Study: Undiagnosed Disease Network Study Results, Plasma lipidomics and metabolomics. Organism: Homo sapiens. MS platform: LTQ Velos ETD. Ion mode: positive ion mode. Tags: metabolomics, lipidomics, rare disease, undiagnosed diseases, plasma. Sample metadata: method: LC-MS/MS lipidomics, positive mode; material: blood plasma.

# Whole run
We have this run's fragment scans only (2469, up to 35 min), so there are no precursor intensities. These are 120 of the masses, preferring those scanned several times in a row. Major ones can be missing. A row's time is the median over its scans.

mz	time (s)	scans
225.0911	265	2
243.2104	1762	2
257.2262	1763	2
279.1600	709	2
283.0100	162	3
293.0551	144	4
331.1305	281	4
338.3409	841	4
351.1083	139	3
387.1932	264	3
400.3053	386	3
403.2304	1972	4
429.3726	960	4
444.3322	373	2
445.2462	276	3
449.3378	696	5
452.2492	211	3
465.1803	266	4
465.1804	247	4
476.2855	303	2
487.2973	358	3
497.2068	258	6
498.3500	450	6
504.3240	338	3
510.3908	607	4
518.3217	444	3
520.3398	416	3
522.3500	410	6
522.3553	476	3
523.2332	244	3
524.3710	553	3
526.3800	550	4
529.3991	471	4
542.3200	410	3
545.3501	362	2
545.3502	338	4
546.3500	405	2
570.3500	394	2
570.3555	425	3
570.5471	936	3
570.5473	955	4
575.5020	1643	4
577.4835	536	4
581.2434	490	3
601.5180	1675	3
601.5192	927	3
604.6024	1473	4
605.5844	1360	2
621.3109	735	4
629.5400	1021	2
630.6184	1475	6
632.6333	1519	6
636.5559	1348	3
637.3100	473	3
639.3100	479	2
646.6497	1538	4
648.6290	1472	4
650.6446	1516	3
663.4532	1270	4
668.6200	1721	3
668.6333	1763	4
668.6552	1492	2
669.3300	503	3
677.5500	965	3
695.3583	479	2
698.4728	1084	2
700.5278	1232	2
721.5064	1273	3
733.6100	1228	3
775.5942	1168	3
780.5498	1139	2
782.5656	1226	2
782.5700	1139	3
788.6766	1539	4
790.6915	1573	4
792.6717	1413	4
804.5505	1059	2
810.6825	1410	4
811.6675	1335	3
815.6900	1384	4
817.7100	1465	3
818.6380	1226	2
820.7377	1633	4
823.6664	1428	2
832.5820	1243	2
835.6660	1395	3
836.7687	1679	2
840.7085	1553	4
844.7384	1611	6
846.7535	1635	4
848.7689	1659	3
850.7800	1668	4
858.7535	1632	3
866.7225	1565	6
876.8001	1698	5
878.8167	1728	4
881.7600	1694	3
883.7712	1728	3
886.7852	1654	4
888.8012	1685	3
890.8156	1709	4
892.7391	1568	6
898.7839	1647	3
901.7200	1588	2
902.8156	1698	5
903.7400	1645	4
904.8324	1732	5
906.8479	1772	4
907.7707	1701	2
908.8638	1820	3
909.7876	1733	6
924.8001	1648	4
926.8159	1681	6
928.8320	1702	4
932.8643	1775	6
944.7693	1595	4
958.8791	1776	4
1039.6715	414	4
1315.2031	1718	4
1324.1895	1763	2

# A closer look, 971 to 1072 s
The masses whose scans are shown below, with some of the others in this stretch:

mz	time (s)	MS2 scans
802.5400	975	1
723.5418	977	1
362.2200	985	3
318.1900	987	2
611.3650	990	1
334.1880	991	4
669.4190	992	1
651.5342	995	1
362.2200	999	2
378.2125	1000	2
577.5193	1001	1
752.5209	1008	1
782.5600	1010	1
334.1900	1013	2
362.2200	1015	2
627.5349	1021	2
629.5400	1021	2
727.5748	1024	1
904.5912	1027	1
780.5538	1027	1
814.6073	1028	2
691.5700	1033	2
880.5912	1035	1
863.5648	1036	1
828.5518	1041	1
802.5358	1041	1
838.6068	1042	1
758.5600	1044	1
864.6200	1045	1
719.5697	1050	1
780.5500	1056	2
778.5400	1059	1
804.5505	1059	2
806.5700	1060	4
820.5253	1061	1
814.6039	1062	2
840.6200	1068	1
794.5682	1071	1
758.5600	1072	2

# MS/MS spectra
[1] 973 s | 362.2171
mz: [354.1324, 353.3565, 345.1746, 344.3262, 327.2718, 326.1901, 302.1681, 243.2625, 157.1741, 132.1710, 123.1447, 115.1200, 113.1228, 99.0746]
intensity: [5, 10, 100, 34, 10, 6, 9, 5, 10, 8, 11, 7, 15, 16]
Ion formula C17H32NO7+; adduct and structure open. This scan alone may not settle the call.

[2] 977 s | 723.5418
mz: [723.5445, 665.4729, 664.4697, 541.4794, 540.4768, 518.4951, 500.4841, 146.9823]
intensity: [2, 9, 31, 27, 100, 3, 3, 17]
A weak lead: SM 34:2;O2, C39H77N2O6P, [M+Na]+.
Annotated peaks: 723.5445: C39H77N2NaO6P+ (precursor) | 664.4697: C36H68NNaO6P+ loss of C3H9N | 146.9823: C2H5NaO4P+

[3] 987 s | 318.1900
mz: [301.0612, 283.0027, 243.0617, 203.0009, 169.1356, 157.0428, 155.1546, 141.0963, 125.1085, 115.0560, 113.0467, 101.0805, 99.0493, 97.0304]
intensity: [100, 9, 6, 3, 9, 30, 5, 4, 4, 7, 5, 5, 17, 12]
Ion formula C15H28NO6+; adduct and structure open. This scan alone may not settle the call. Much of the strong signal is not assigned to this ion.

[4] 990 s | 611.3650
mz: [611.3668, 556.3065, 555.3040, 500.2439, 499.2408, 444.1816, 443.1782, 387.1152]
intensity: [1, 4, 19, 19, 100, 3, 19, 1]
Tentative composition C40H52O3P+.
Ranked candidates for C40H51O3P [M+H]+: 10% CC(C)(C)c1ccc(OP(Oc2ccc(-c3ccccc3)cc2)Oc2ccc(C(C)(C)C)cc2C(C)(C)C)c(C(C)(C)C)c1 (in silico) | 90% none of these
Annotated peaks: 611.3668: C40H52O3P+ (precursor) | 555.3040: C36H44O3P+ loss of C4H8 | 499.2408: C32H36O3P+ loss of C8H16 | 443.1782: C28H28O3P+ loss of C12H24

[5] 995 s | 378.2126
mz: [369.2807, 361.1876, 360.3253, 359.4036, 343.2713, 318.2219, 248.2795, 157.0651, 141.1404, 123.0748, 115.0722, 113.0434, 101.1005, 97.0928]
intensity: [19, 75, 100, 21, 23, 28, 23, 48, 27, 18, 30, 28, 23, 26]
Precursor loses NH3 to 361.1876.

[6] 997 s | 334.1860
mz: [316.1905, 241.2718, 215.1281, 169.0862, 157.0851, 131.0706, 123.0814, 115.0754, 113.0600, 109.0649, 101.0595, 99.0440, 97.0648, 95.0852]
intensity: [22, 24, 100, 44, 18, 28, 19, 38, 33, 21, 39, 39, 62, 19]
Tentative composition C15H28NO7+. This spectrum alone may not be enough to confirm it.
Annotated peaks: 215.1281: C11H19O4+ loss of C4H9NO3 | 169.0862: C9H13O3+ loss of C6H15NO4 | 157.0851: C8H13O3+ loss of C7H15NO4 | 131.0706: C6H11O3+ | 123.0814: C8H11O+ | 115.0754: C6H11O2+ | 113.0600: C6H9O2+ | 109.0649: C7H9O+ | 101.0595: C5H9O2+ | 99.0440: C5H7O2+ | 97.0648: C6H9O+ | 95.0852: C7H11+

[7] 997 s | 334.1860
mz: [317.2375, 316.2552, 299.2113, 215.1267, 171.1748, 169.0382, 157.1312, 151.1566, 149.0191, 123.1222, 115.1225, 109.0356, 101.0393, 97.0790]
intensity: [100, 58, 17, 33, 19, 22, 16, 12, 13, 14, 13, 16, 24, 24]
By mass alone: 171.1748 C11H23O+, 115.1225 C6H15N2+, 101.0393 C8H5+.

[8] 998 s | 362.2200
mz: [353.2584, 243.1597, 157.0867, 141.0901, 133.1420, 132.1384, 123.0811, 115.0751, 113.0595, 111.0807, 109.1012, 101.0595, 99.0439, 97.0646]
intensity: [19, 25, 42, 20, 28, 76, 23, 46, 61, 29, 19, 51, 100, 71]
By mass alone: 157.0867 C8H13O3+, 132.1384 C7H18NO+, 123.0811 C8H11O+, 111.0807 C7H11O+, 109.1012 C8H13+.

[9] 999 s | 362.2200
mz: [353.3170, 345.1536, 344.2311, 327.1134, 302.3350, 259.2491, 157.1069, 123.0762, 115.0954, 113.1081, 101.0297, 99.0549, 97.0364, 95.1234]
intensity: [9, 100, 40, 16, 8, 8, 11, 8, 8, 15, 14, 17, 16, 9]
By mass alone: 113.1081 C6H13N2+, 99.0549 C4H7N2O+.

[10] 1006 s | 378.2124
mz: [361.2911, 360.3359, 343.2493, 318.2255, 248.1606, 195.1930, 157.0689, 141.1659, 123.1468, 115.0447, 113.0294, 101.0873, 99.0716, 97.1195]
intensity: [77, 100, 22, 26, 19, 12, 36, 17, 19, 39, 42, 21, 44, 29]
Unknown.

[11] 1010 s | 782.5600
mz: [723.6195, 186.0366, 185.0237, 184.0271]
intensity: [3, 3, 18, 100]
Tentative composition C44H79NO8P+. What was isolated is the M+2 isotope of that ion.

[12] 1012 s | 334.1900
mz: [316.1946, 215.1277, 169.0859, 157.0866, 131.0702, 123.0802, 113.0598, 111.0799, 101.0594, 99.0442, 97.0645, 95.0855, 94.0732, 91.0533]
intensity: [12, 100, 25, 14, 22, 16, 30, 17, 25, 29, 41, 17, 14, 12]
By mass alone: 157.0866 C8H13O3+, 131.0702 C6H11O3+, 113.0598 C6H9O2+, 99.0442 C5H7O2+, 95.0855 C7H11+.

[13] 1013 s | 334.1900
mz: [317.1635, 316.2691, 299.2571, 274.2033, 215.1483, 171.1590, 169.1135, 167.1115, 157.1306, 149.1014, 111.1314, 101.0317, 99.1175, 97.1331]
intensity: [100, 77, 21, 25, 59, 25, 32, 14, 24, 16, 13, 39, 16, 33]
Precursor loses NH3 to 317.1635. By mass alone: 99.1175 C7H15+.

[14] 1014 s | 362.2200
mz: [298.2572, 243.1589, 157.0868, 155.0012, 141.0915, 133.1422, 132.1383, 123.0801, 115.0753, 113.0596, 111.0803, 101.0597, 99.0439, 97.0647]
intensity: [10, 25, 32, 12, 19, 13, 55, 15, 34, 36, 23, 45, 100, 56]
By mass alone: 157.0868 C8H13O3+, 141.0915 C8H13O2+, 132.1383 C7H18NO+, 115.0753 C6H11O2+, 113.0596 C6H9O2+, 111.0803 C7H11O+, 101.0597 C5H9O2+, 99.0439 C5H7O2+, 97.0647 C6H9O+.

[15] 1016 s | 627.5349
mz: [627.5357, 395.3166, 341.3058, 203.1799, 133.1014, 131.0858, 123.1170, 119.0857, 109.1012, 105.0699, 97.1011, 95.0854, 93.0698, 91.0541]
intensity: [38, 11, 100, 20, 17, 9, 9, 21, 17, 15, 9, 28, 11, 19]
Tentative composition C41H71O4+.
Annotated peaks: 627.5357: C41H71O4+ (precursor) | 395.3166: C24H43O4+ | 341.3058: C21H41O3+ | 203.1799: C15H23+ | 133.1014: C10H13+ | 131.0858: C10H11+ | 123.1170: C9H15+ | 119.0857: C9H11+ | 109.1012: C8H13+ | 105.0699: C8H9+ | 97.1011: C7H13+ | 95.0854: C7H11+ | 93.0698: C7H9+ | 91.0541: C7H7+

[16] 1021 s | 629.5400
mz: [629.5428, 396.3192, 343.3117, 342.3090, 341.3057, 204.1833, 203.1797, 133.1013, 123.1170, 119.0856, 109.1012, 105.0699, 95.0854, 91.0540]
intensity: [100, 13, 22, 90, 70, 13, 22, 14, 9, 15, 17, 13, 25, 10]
By mass alone: 133.1013 C10H13+, 123.1170 C9H15+, 119.0856 C9H11+, 109.1012 C8H13+, 105.0699 C8H9+, 95.0854 C7H11+, 91.0540 C7H7+.

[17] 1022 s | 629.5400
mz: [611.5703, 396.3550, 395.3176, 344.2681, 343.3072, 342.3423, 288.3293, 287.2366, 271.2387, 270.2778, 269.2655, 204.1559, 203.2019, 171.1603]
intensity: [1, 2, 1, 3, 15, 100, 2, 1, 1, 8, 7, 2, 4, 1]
Tentative composition C41H71O4+. What was isolated is the M+2 isotope of that ion.

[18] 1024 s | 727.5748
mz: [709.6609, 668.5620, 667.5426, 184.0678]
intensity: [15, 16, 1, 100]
Tentative composition C41H80N2O6P+.

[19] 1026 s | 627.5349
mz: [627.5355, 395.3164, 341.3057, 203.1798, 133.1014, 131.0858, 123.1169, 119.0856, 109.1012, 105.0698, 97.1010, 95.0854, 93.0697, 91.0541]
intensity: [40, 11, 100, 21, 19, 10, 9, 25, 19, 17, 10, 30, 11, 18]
Tentative composition C41H71O4+.
Annotated peaks: 627.5355: C41H71O4+ (precursor) | 395.3164: C24H43O4+ | 341.3057: C21H41O3+ | 203.1798: C15H23+ | 133.1014: C10H13+ | 131.0858: C10H11+ | 123.1169: C9H15+ | 119.0856: C9H11+ | 109.1012: C8H13+ | 105.0698: C8H9+ | 97.1010: C7H13+ | 95.0854: C7H11+ | 93.0697: C7H9+ | 91.0541: C7H7+

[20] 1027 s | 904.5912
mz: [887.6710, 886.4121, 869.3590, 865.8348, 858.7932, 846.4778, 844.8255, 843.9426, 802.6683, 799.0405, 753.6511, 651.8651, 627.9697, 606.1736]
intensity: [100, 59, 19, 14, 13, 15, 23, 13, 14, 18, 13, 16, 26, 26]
Tentative composition C47H87NO13P+.

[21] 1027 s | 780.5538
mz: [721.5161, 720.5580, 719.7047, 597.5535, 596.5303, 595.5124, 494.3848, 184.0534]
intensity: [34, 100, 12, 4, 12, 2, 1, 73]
Tentative composition C44H79NO8P+.

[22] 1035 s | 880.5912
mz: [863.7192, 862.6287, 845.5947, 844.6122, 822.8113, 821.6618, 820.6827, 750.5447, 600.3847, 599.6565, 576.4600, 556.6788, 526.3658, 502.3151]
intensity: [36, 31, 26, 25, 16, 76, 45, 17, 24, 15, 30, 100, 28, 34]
Tentative composition C45H87NO13P+.

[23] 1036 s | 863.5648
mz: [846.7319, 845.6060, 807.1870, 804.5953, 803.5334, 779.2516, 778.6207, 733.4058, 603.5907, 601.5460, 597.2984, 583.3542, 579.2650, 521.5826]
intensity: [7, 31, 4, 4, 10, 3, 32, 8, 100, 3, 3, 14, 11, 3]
Tentative composition C45H84O13P+. This scan alone may not settle the call.

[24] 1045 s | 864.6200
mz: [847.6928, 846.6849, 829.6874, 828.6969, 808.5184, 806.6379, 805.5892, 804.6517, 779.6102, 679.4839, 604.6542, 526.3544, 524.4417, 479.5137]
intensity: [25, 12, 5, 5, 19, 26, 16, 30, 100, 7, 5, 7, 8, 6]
Tentative composition C46H90NO11S+. This scan alone may not settle the call.

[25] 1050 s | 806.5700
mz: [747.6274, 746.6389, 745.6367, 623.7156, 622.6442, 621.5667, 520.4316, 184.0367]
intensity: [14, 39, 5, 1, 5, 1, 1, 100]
C46H81NO8P+; most likely C46H80NO8P as [M+H]+. No structure assigned. Class: Glycerophospholipids.
Annotated peaks: 184.0367: C4H11NO5P+

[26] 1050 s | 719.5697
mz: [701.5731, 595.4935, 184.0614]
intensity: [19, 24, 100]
Likely the lipid SM 34:1;O3 (C39H79N2O7P, [M+H]+). This scan alone may not settle the call.
Annotated peaks: 184.0614: C8H10NO4+

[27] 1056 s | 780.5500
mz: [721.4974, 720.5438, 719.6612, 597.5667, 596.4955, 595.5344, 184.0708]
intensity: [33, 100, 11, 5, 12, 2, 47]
Tentative composition C44H79NO8P+. This scan alone may not settle the call.

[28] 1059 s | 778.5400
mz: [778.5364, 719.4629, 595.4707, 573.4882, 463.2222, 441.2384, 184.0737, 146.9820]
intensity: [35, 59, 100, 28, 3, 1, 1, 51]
Tentative composition C42H78NNaO8P+.
Annotated peaks: 778.5364: C42H78NNaO8P+ (precursor) | 719.4629: C39H69NaO8P+ loss of C3H9N | 146.9820: C2H5NaO4P+

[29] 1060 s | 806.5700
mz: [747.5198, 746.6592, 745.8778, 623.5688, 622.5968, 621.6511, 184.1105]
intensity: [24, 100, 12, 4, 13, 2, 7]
Tentative composition C46H81NO8P+. This scan alone may not settle the call. Much of the strong signal is not assigned to this ion.

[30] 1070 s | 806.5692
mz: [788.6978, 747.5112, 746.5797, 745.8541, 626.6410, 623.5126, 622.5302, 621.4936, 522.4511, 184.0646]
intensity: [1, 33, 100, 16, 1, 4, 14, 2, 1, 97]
Tentative composition C46H81NO8P+. This scan alone may not settle the call.

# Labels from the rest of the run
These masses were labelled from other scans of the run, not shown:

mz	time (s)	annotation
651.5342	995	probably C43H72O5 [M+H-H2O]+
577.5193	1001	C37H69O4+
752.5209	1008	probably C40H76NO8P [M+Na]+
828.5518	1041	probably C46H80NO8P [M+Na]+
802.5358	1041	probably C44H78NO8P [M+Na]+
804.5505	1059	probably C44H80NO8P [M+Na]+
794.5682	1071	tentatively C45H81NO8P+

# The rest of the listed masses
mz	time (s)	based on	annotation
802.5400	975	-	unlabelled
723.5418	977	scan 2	tentatively SM 34:2;O2, C39H77N2O6P [M+Na]+
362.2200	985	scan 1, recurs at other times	probably C17H32NO7+ (perhaps background, or a peak's tail)
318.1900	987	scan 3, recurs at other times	probably C15H28NO6+ (the spectrum may be mixed) (perhaps background, or a peak's tail)
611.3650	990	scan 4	tentatively C40H52O3P+
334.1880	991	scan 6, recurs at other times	tentatively C15H28NO7+ (perhaps background, or a peak's tail)
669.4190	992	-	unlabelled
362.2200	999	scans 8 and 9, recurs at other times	unlabelled (perhaps background, or a peak's tail)
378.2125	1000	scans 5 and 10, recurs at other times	unlabelled (perhaps background, or a peak's tail)
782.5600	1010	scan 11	perhaps an isotope peak of C44H79NO8P+
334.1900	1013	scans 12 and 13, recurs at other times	unlabelled (perhaps background, or a peak's tail)
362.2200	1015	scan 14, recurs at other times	unlabelled (perhaps background, or a peak's tail)
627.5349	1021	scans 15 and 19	tentatively C41H71O4+
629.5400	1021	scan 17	perhaps an isotope peak of C41H71O4+
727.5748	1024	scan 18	tentatively C41H80N2O6P+
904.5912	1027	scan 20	tentatively C47H87NO13P+
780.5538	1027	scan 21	tentatively C44H79NO8P+
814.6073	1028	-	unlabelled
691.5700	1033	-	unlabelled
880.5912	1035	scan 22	tentatively C45H87NO13P+
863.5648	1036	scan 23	tentatively C45H84O13P+
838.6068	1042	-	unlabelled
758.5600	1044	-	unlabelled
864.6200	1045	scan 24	tentatively C46H90NO11S+
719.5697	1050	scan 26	likely SM 34:1;O3, C39H79N2O7P [M+H]+
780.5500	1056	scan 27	tentatively C44H79NO8P+
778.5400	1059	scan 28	tentatively C42H78NNaO8P+
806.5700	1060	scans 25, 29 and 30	probably C46H80NO8P [M+H]+
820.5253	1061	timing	probably [M+K]+ of the molecule that gives 804.5505 (C44H80NO8P)
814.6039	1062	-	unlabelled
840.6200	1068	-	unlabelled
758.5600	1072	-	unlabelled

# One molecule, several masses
- At 1059 s, 2 masses probably come from one molecule, C44H80NO8P: 804.5505 [M+Na]+ and 820.5253 [M+K]+.